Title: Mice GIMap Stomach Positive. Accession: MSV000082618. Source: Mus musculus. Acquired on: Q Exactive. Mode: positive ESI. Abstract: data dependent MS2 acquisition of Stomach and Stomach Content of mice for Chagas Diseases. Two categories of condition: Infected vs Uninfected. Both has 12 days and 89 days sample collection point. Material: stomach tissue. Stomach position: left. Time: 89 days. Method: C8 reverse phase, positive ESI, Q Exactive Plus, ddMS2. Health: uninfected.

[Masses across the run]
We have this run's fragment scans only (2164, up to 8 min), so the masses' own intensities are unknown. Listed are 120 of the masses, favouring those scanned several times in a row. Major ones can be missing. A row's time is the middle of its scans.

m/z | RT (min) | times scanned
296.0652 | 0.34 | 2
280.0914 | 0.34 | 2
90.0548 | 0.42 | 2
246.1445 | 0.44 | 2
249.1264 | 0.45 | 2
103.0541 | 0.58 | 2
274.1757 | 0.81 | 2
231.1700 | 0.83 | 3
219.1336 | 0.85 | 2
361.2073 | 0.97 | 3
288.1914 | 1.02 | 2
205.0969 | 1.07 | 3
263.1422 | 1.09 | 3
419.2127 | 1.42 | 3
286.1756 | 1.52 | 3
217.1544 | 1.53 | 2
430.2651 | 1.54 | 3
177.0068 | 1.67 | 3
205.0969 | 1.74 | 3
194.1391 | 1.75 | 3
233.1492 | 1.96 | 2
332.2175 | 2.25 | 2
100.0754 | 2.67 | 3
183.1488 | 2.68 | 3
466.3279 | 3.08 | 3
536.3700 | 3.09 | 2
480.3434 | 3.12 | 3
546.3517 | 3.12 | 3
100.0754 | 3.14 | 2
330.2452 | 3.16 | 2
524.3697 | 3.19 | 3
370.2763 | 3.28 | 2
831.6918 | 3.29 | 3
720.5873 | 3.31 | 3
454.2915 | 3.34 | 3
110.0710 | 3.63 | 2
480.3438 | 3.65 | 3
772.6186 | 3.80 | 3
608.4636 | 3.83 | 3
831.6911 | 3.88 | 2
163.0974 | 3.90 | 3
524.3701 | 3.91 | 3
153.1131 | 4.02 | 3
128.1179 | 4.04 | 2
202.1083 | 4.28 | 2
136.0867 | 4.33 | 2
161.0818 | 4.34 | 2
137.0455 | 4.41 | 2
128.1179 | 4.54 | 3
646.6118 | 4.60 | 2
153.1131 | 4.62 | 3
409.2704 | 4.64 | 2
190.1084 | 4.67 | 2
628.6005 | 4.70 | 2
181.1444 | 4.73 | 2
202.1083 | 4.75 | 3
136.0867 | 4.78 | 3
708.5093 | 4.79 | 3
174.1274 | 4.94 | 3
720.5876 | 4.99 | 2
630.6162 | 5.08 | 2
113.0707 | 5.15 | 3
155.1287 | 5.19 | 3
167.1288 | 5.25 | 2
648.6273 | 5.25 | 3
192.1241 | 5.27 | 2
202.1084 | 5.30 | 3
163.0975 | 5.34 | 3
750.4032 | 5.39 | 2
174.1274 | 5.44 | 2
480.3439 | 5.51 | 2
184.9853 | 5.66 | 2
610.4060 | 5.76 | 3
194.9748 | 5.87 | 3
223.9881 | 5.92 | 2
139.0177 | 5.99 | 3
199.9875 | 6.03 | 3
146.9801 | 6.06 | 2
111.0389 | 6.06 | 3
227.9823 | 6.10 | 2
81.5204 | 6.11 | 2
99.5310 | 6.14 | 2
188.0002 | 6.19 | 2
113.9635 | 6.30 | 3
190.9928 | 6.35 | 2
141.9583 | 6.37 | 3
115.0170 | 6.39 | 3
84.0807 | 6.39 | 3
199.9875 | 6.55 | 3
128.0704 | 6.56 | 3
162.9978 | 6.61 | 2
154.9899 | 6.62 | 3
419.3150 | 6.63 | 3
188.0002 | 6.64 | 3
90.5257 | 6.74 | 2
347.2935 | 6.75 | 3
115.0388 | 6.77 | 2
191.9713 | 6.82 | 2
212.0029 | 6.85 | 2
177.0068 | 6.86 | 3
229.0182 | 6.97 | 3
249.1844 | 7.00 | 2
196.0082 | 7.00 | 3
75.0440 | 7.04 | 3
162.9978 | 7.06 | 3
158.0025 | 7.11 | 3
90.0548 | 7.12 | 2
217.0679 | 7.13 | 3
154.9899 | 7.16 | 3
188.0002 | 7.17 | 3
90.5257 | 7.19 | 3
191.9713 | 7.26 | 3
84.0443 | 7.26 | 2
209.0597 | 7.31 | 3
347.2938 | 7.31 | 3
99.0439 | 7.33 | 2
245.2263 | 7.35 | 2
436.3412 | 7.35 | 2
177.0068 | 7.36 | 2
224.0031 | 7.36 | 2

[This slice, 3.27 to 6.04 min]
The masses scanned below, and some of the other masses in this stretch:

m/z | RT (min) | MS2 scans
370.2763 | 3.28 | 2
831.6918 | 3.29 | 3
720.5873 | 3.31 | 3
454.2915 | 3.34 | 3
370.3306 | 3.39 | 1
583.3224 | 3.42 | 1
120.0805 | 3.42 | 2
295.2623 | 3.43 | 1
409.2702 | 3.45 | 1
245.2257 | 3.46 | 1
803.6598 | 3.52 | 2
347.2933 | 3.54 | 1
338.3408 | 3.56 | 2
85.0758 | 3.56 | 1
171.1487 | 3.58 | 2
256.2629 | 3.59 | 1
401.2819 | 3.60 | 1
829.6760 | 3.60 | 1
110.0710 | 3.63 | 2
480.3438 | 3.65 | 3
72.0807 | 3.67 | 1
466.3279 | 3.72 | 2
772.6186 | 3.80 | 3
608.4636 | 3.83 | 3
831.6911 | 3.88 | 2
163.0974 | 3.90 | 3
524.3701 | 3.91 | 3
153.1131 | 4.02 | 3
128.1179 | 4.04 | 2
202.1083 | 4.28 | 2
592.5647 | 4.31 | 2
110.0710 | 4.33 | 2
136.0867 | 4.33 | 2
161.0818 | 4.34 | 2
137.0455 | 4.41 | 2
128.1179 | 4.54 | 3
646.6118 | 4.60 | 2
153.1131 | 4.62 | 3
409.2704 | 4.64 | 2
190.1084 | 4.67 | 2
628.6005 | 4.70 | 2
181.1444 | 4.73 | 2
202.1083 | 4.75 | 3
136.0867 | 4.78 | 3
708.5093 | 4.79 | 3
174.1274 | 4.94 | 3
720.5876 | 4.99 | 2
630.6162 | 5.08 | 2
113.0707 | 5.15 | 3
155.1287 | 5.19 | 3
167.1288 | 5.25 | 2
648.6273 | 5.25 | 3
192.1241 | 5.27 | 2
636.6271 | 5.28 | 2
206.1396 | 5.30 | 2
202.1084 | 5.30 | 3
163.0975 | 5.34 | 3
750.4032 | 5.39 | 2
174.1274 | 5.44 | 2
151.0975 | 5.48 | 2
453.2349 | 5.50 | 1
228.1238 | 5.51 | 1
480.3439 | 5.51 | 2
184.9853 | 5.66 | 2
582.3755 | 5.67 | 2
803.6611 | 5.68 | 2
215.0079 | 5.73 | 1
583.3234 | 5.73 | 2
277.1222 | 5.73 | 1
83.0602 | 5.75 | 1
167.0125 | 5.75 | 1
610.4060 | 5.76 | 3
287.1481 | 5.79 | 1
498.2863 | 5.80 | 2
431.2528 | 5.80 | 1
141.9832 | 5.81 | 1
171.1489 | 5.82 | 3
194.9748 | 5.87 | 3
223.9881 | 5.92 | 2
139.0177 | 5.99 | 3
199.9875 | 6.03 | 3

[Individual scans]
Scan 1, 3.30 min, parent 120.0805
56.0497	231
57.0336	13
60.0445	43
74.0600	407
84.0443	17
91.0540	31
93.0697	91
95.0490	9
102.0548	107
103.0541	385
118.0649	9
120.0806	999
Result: Composition C8H10N+; not identified further. Confidence 1.00.
Fragment ions: m/z 56.0497 C3H6N+ (loss of C5H4); m/z 91.0540 C7H7+ (loss of CH3N); m/z 93.0697 C7H9+ (loss of HCN); m/z 103.0541 C8H7+ (loss of NH3); m/z 120.0806 C8H10N+ (precursor)

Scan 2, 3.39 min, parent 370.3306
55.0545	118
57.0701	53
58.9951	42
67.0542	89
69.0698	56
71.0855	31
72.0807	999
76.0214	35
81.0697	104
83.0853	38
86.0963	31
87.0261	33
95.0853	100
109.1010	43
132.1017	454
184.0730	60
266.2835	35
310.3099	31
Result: Tentatively 2-(heptadecanoylamino)pentanoic acid, CCCCCCCCCCCCCCCCC(=O)NC(CCC)C(=O)O or a related isomer (C22H43NO3, [M+H]+). Confidence 0.52. Likely class: Carboxylic acids and derivatives.
Possible structures for C22H43NO3 [M+H]+ (probability): 2-(heptadecanoylamino)pentanoic acid, CCCCCCCCCCCCCCCCC(=O)NC(CCC)C(=O)O: 0.11; not listed: 0.89
Fragment ions: m/z 55.0545 C4H7+; m/z 57.0701 C4H9+; m/z 67.0542 C5H7+; m/z 69.0698 C5H9+; m/z 72.0807 C4H10N+; m/z 81.0697 C6H9+; m/z 95.0853 C7H11+; m/z 109.1010 C8H13+; m/z 132.1017 C6H14NO2+

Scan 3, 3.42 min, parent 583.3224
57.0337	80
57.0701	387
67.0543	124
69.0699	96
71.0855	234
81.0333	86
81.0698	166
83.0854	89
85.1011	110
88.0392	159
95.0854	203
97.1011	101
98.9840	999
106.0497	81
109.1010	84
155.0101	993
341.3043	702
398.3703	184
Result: Tentatively the lipid LPI 18:0 (C27H53O12P, [M+H-H2O]+). Confidence 0.53.
Fragment ions: m/z 57.0337 C3H5O+; m/z 57.0701 C4H9+; m/z 67.0543 C5H7+; m/z 69.0699 C5H9+; m/z 71.0855 C5H11+; m/z 81.0333 C5H5O+; m/z 81.0698 C6H9+; m/z 83.0854 C6H11+; m/z 85.1011 C6H13+; m/z 95.0854 C7H11+; m/z 97.1011 C7H13+; m/z 98.9840 H4O4P+; m/z 109.1010 C8H13+; m/z 155.0101 C3H8O5P+; m/z 341.3043 C21H41O3+

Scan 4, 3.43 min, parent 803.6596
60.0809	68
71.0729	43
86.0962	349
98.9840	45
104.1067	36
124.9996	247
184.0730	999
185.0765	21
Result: By mass alone: 86.0962 C5H12N+, 60.0809 C3H10N+.

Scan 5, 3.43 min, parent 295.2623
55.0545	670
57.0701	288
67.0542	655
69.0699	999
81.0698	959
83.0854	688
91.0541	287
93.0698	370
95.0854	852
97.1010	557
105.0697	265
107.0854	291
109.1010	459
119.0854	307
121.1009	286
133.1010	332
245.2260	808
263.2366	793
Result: Tentatively the lipid FA 18:1;O methyl ester (C19H36O3, [M+H-H2O]+). Confidence 0.66.
Fragment ions: m/z 55.0545 C4H7+; m/z 57.0701 C4H9+; m/z 67.0542 C5H7+; m/z 69.0699 C5H9+; m/z 81.0698 C6H9+; m/z 83.0854 C6H11+; m/z 91.0541 C7H7+; m/z 93.0698 C7H9+; m/z 95.0854 C7H11+; m/z 97.1010 C7H13+ (loss of C12H22O2); m/z 105.0697 C8H9+; m/z 107.0854 C8H11+ (loss of C11H24O2); m/z 109.1010 C8H13+ (loss of C11H22O2); m/z 119.0854 C9H11+; m/z 121.1009 C9H13+ (loss of C10H22O2); m/z 133.1010 C10H13+; m/z 245.2260 C18H29+; m/z 263.2366 C18H31O+ (loss of CH4O)

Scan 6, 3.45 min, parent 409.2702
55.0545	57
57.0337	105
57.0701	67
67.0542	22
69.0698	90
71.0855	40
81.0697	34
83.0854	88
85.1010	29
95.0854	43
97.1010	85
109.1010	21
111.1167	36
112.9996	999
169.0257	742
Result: C20H42O6P+; most likely C20H41O6P as [M+H]+. No structure assigned. Confidence 0.90.
Possible structures for C20H41O6P [M+H]+ (probability): CCCCCCCCCCCCCCCC1OCC(COP(=O)(O)OC)O1 (in silico): 0.19; not listed: 0.81
Fragment ions: m/z 55.0545 C4H7+; m/z 57.0337 C3H5O+; m/z 57.0701 C4H9+; m/z 69.0698 C5H9+; m/z 71.0855 C5H11+; m/z 83.0854 C6H11+; m/z 95.0854 C7H11+; m/z 97.1010 C7H13+; m/z 112.9996 CH6O4P+; m/z 169.0257 C4H10O5P+

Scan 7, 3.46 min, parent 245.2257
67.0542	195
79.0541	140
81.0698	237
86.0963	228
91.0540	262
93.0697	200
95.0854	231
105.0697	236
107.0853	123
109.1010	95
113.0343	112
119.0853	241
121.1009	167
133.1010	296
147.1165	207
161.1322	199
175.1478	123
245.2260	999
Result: By mass alone: 161.1322 C12H17+, 147.1165 C11H15+, 133.1010 C10H13+, 121.1009 C9H13+, 119.0853 C9H11+, 109.1010 C8H13+, 107.0853 C8H11+, 105.0697 C8H9+, 95.0854 C7H11+, 93.0697 C7H9+, 91.0540 C7H7+, 81.0698 C6H9+, 79.0541 C6H7+, 67.0542 C5H7+. Commonly read as 91.0540 (benzyl or tropylium), though other structures fit.

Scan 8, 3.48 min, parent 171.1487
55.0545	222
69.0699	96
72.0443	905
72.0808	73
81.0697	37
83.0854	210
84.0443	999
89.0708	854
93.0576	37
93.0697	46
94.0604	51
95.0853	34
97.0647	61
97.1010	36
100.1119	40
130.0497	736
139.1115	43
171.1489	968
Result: C9H19N2O+; most likely C9H18N2O as [M+H]+. No structure assigned. Confidence 0.80.
Fragment ions: m/z 55.0545 C4H7+ (loss of C5H12N2O); m/z 69.0699 C5H9+ (loss of C4H10N2O); m/z 72.0443 C3H6NO+ (loss of C6H13N); m/z 72.0808 C4H10N+ (loss of C5H9NO); m/z 83.0854 C6H11+ (loss of C3H8N2O); m/z 84.0443 C4H6NO+ (loss of C5H13N); m/z 89.0708 C3H9N2O+ (loss of C6H10); m/z 93.0697 C7H9+; m/z 97.0647 C6H9O+ (loss of C3H10N2); m/z 171.1489 C9H19N2O+ (precursor)

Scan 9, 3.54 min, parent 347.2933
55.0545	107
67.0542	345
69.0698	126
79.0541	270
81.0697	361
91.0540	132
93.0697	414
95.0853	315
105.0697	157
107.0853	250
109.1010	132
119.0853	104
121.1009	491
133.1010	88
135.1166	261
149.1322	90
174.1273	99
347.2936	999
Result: Likely the lipid FA 23:4 (C23H38O2, [M+H]+). Confidence 0.71.
Fragment ions: m/z 55.0545 C4H7+; m/z 67.0542 C5H7+; m/z 69.0698 C5H9+; m/z 79.0541 C6H7+; m/z 81.0697 C6H9+; m/z 91.0540 C7H7+; m/z 93.0697 C7H9+; m/z 95.0853 C7H11+; m/z 105.0697 C8H9+; m/z 107.0853 C8H11+; m/z 109.1010 C8H13+; m/z 119.0853 C9H11+; m/z 121.1009 C9H13+; m/z 133.1010 C10H13+; m/z 135.1166 C10H15+; m/z 149.1322 C11H17+ (loss of C12H22O2); m/z 347.2936 C23H39O2+ (precursor)

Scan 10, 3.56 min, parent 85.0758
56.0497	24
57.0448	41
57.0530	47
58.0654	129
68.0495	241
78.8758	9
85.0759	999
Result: Composition C4H9N2+; not identified further. This scan alone may not settle the call. Confidence 0.98.
Possible structures for C4H8N2 [M+H]+ (probability): 4-aminobutanenitrile, N#CCCCN: 0.10; 2-methylpropane-1,3-diimine, CC(C=N)C=N: 0.03; not listed: 0.87
Fragment ions: m/z 56.0497 C3H6N+ (loss of CH3N); m/z 57.0448 C2H5N2+ (loss of C2H4); m/z 58.0654 C3H8N+ (loss of HCN); m/z 68.0495 C4H6N+ (loss of NH3); m/z 85.0759 C4H9N2+ (precursor)

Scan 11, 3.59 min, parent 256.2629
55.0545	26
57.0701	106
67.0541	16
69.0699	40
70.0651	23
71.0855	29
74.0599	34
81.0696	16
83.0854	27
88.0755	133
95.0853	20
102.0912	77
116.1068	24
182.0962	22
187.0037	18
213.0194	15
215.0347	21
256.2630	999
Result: Likely Palmitamide, CCCCCCCCCCCCCCCC(N)=O or a close isomer (C16H33NO, [M+H]+). Confidence 0.85. Likely class: Fatty Acyls.
Fragment ions: m/z 55.0545 C4H7+; m/z 57.0701 C4H9+ (loss of C12H25NO); m/z 67.0541 C5H7+; m/z 69.0699 C5H9+ (loss of C11H25NO); m/z 70.0651 C4H8N+ (loss of C12H26O); m/z 71.0855 C5H11+ (loss of C11H23NO); m/z 74.0599 C3H8NO+ (loss of C13H26); m/z 81.0696 C6H9+; m/z 83.0854 C6H11+ (loss of C10H23NO); m/z 88.0755 C4H10NO+ (loss of C12H24); m/z 95.0853 C7H11+; m/z 102.0912 C5H12NO+ (loss of C11H22); m/z 116.1068 C6H14NO+ (loss of C10H20); m/z 256.2630 C16H34NO+ (precursor)

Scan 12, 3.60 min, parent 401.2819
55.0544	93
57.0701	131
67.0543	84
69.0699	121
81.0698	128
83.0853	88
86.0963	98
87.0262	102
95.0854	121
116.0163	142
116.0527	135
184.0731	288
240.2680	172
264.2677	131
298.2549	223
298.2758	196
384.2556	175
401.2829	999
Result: Mass differences fit NH3 to 384.2556. By mass alone: 95.0854 C7H11+, 86.0963 C5H12N+, 83.0853 C6H11+, 81.0698 C6H9+, 69.0699 C5H9+, 67.0543 C5H7+, 57.0701 C4H9+, 55.0544 C4H7+.

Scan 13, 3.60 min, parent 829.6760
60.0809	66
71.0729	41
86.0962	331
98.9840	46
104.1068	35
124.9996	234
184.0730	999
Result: Best ion formula, uncertain: C47H94N2O7P+. Confidence 0.64.
Fragment ions: m/z 60.0809 C3H10N+; m/z 86.0962 C5H12N+; m/z 98.9840 H4O4P+; m/z 124.9996 C2H6O4P+; m/z 184.0730 C5H15NO4P+

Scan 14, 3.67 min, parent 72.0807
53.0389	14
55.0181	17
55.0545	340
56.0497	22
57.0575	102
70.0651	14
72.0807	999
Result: Composition C4H10N+; not identified further. Confidence 1.00.
Fragment ions: m/z 55.0545 C4H7+ (loss of NH3); m/z 56.0497 C3H6N+ (loss of CH4); m/z 72.0807 C4H10N+ (precursor)

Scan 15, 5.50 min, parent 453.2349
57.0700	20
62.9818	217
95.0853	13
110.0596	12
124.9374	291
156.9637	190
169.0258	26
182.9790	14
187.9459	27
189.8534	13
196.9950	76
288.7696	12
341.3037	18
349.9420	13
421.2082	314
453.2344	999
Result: Mass differences fit CH4O to 421.2082. By mass alone: 57.0700 C4H9+.

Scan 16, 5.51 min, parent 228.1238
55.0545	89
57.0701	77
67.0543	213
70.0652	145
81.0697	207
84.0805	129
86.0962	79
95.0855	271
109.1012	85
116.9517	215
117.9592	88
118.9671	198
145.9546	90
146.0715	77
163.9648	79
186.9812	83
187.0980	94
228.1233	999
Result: By mass alone: 109.1012 C8H13+, 95.0855 C7H11+, 86.0962 C5H12N+, 84.0805 C5H10N+, 81.0697 C6H9+, 70.0652 C4H8N+, 67.0543 C5H7+, 57.0701 C4H9+, 55.0545 C4H7+. Commonly read as 86.0962 (leucine or isoleucine immonium), 84.0805 (lysine or pipecolate immonium), 70.0652 (proline immonium), though other structures fit.

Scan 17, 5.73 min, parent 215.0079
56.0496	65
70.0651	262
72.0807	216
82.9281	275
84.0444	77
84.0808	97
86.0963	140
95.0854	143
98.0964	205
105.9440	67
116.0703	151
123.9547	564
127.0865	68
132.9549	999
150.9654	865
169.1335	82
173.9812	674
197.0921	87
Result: No annotation.

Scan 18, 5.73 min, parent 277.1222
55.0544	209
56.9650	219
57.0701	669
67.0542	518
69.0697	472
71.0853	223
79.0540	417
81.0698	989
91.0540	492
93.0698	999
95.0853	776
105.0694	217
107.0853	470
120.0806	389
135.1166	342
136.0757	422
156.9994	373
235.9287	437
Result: By mass alone: 135.1166 C10H15+, 120.0806 C8H10N+, 107.0853 C8H11+, 105.0694 C8H9+, 95.0853 C7H11+, 93.0698 C7H9+, 91.0540 C7H7+, 81.0698 C6H9+, 79.0540 C6H7+, 71.0853 C5H11+, 69.0697 C5H9+, 67.0542 C5H7+, 57.0701 C4H9+, 55.0544 C4H7+. Commonly read as 120.0806 (phenylalanine immonium), 91.0540 (benzyl or tropylium), though other structures fit.

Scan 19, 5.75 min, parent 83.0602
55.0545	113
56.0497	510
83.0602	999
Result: C4H7N2+; most likely C4H6N2 as [M+H]+. No structure assigned. This scan alone may not settle the call. Confidence 0.92.
Possible structures for C4H6N2 [M+H]+ (probability): Fomepizole, Cc1cn[nH]c1: 0.33; 4-methylimidazole, Cc1cnc[nH]1: 0.07; 2-Methylimidazole, Cc1ncc[nH]1: 0.07; not listed: 0.53
Fragment ions: m/z 56.0497 C3H6N+ (loss of HCN); m/z 83.0602 C4H7N2+ (precursor)

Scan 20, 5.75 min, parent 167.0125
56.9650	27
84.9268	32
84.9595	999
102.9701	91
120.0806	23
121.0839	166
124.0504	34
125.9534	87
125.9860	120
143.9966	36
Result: Likely inorganic or metal-containing ion. Confidence 0.80.

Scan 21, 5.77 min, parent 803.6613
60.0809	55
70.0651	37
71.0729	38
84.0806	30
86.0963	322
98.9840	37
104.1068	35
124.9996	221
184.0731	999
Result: By mass alone: 86.0963 C5H12N+, 60.0809 C3H10N+.

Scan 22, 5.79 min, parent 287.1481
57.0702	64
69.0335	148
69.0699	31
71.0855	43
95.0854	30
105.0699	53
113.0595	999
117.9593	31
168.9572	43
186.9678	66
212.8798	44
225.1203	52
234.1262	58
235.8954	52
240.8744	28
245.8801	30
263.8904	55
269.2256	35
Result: Tentatively C=C(C)C(=O)OCCOCCOCCOC(=O)C(=C)C (C14H22O6, [M+H]+). Confidence 0.60.
Possible structures for C14H22O6 [M+H]+ (probability): C=C(C)C(=O)OCCOCCOCCOC(=O)C(=C)C: 0.60; not listed: 0.40
Fragment ions: m/z 57.0702 C4H9+; m/z 69.0335 C4H5O+; m/z 71.0855 C5H11+; m/z 105.0699 C8H9+ (loss of C6H14O6); m/z 113.0595 C6H9O2+ (loss of C8H14O4)

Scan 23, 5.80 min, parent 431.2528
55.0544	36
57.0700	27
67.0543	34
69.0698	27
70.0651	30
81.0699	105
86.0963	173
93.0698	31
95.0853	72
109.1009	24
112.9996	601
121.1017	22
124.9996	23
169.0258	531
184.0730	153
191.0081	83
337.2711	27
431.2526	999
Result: By mass alone: 95.0853 C7H11+, 93.0698 C7H9+, 86.0963 C5H12N+, 81.0699 C6H9+, 67.0543 C5H7+, 55.0544 C4H7+.

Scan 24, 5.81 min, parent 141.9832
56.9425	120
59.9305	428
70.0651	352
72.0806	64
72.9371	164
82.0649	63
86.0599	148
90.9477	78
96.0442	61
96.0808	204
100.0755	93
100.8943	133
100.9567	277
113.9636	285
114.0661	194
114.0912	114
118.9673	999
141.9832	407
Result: Likely inorganic or metal-containing ion. This scan alone may not settle the call. Confidence 0.78.

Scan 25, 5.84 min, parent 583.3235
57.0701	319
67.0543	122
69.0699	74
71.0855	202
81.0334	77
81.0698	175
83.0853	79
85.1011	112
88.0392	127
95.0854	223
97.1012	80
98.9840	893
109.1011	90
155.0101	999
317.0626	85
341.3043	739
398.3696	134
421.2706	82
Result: Likely the lipid LPI 18:0 (C27H53O12P, [M+H-H2O]+). Confidence 0.85.
Fragment ions: m/z 57.0701 C4H9+; m/z 67.0543 C5H7+; m/z 69.0699 C5H9+; m/z 71.0855 C5H11+; m/z 81.0334 C5H5O+; m/z 81.0698 C6H9+; m/z 83.0853 C6H11+; m/z 85.1011 C6H13+; m/z 95.0854 C7H11+; m/z 97.1012 C7H13+; m/z 98.9840 H4O4P+; m/z 109.1011 C8H13+; m/z 155.0101 C3H8O5P+; m/z 317.0626 C9H18O10P+; m/z 341.3043 C21H41O3+; m/z 421.2706 C21H42O6P+ (loss of C6H10O5)

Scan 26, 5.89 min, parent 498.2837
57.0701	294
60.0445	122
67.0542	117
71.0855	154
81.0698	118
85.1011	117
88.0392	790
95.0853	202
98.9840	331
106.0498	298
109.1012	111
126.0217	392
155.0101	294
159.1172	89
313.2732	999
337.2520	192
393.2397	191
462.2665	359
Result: By mass alone: 159.1172 C12H15+, 109.1012 C8H13+, 106.0498 C3H8NO3+, 95.0853 C7H11+, 88.0392 C3H6NO2+, 85.1011 C6H13+, 81.0698 C6H9+, 71.0855 C5H11+, 67.0542 C5H7+, 60.0445 C2H6NO+, 57.0701 C4H9+.

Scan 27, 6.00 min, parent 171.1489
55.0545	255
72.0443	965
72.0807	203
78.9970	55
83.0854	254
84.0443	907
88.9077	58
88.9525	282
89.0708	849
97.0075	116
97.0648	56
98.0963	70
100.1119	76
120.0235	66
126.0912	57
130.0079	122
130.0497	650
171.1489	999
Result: Tentatively 3-Cyclohexyl-1,1-dimethylurea, CN(C)C(=O)NC1CCCCC1 or a related isomer (C9H18N2O, [M+H]+). Confidence 0.51.
Possible structures for C9H18N2O [M+H]+ (probability): 3-Cyclohexyl-1,1-dimethylurea, CN(C)C(=O)NC1CCCCC1: 0.40; not listed: 0.60
Fragment ions: m/z 55.0545 C4H7+ (loss of C5H12N2O); m/z 72.0443 C3H6NO+ (loss of C6H13N); m/z 72.0807 C4H10N+ (loss of C5H9NO); m/z 83.0854 C6H11+ (loss of C3H8N2O); m/z 84.0443 C4H6NO+ (loss of C5H13N); m/z 89.0708 C3H9N2O+ (loss of C6H10); m/z 97.0648 C6H9O+ (loss of C3H10N2); m/z 98.0963 C6H12N+ (loss of C3H7NO); m/z 100.1119 C6H14N+ (loss of C3H5NO); m/z 126.0912 C7H12NO+ (loss of C2H7N); m/z 171.1489 C9H19N2O+ (precursor)

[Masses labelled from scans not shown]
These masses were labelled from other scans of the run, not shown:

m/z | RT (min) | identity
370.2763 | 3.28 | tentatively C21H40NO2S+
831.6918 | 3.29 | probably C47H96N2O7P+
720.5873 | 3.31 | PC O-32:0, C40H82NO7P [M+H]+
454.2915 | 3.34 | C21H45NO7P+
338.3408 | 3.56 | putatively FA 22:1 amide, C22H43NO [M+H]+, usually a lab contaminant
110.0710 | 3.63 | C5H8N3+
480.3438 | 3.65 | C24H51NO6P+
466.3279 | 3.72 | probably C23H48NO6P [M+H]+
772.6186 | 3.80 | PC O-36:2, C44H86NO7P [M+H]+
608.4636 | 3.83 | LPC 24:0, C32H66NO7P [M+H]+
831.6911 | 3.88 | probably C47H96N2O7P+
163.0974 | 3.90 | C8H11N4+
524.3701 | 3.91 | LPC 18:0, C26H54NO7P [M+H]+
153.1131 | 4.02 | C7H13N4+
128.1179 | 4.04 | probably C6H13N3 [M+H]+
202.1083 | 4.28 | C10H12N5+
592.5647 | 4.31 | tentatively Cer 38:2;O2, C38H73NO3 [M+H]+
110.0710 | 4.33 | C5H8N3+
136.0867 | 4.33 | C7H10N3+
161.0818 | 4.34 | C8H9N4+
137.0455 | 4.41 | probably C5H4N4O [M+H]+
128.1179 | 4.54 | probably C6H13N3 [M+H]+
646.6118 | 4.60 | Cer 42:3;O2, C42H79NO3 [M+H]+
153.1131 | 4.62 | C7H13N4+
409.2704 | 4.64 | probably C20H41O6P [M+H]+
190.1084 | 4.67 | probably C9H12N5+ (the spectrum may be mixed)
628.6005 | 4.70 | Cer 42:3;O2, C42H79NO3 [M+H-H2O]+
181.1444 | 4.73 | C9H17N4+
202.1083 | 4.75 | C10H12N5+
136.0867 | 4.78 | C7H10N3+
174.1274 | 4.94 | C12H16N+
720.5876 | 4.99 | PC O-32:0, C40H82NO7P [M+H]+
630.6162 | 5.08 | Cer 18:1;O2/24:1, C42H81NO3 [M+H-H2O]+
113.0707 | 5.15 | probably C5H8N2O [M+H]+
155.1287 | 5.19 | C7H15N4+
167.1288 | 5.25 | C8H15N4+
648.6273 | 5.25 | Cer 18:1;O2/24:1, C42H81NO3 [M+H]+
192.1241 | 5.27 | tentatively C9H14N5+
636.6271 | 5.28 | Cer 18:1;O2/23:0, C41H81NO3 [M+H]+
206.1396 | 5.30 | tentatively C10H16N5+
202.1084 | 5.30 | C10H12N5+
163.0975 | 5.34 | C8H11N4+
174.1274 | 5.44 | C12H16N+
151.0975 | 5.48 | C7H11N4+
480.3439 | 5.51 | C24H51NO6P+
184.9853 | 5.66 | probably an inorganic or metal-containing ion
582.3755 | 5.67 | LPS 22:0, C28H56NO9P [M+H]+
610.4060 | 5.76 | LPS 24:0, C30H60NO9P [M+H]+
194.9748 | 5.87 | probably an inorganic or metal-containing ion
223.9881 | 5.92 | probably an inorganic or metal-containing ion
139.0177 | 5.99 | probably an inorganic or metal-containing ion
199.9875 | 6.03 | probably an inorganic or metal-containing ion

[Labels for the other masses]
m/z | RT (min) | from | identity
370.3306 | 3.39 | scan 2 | tentatively 2-(heptadecanoylamino)pentanoic acid or an isomer, C22H43NO3 [M+H]+
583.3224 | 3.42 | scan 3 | tentatively LPI 18:0, C27H53O12P [M+H-H2O]+
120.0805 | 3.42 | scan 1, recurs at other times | C8H10N+ (perhaps background, or a peak's tail)
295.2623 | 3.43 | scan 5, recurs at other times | tentatively FA 18:1;O methyl ester, C19H36O3 [M+H-H2O]+ (perhaps background, or a peak's tail)
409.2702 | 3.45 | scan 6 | probably C20H41O6P [M+H]+
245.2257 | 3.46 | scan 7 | unassigned
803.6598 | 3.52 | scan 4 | unassigned
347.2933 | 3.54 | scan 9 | likely FA 23:4, C23H38O2 [M+H]+
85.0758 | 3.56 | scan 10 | probably C4H9N2+
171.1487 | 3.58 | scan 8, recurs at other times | probably C9H18N2O [M+H]+ (perhaps background, or a peak's tail)
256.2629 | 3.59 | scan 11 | likely Palmitamide or an isomer, C16H33NO [M+H]+, usually a lab contaminant
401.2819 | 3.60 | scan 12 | unassigned
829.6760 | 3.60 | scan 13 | tentatively C47H94N2O7P+
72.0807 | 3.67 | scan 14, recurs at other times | C4H10N+ (perhaps background, or a peak's tail)
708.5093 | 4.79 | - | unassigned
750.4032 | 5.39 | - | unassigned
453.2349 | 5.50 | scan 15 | unassigned
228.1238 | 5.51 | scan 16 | unassigned
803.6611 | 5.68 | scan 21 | unassigned
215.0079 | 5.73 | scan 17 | unassigned
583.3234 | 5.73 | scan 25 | likely LPI 18:0, C27H53O12P [M+H-H2O]+
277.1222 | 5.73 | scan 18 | unassigned
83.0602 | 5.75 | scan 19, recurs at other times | probably C4H6N2 [M+H]+ (perhaps background, or a peak's tail)
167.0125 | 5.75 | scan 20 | probably an inorganic or metal-containing ion
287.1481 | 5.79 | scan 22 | tentatively C=C(C)C(=O)OCCOCCOCCOC(=O)C(=C)C, C14H22O6 [M+H]+, usually a lab contaminant
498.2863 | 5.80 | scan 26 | unassigned
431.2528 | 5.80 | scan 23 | unassigned
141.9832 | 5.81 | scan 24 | probably an inorganic or metal-containing ion
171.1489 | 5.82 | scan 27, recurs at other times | tentatively 3-Cyclohexyl-1,1-dimethylurea or an isomer, C9H18N2O [M+H]+ (perhaps background, or a peak's tail)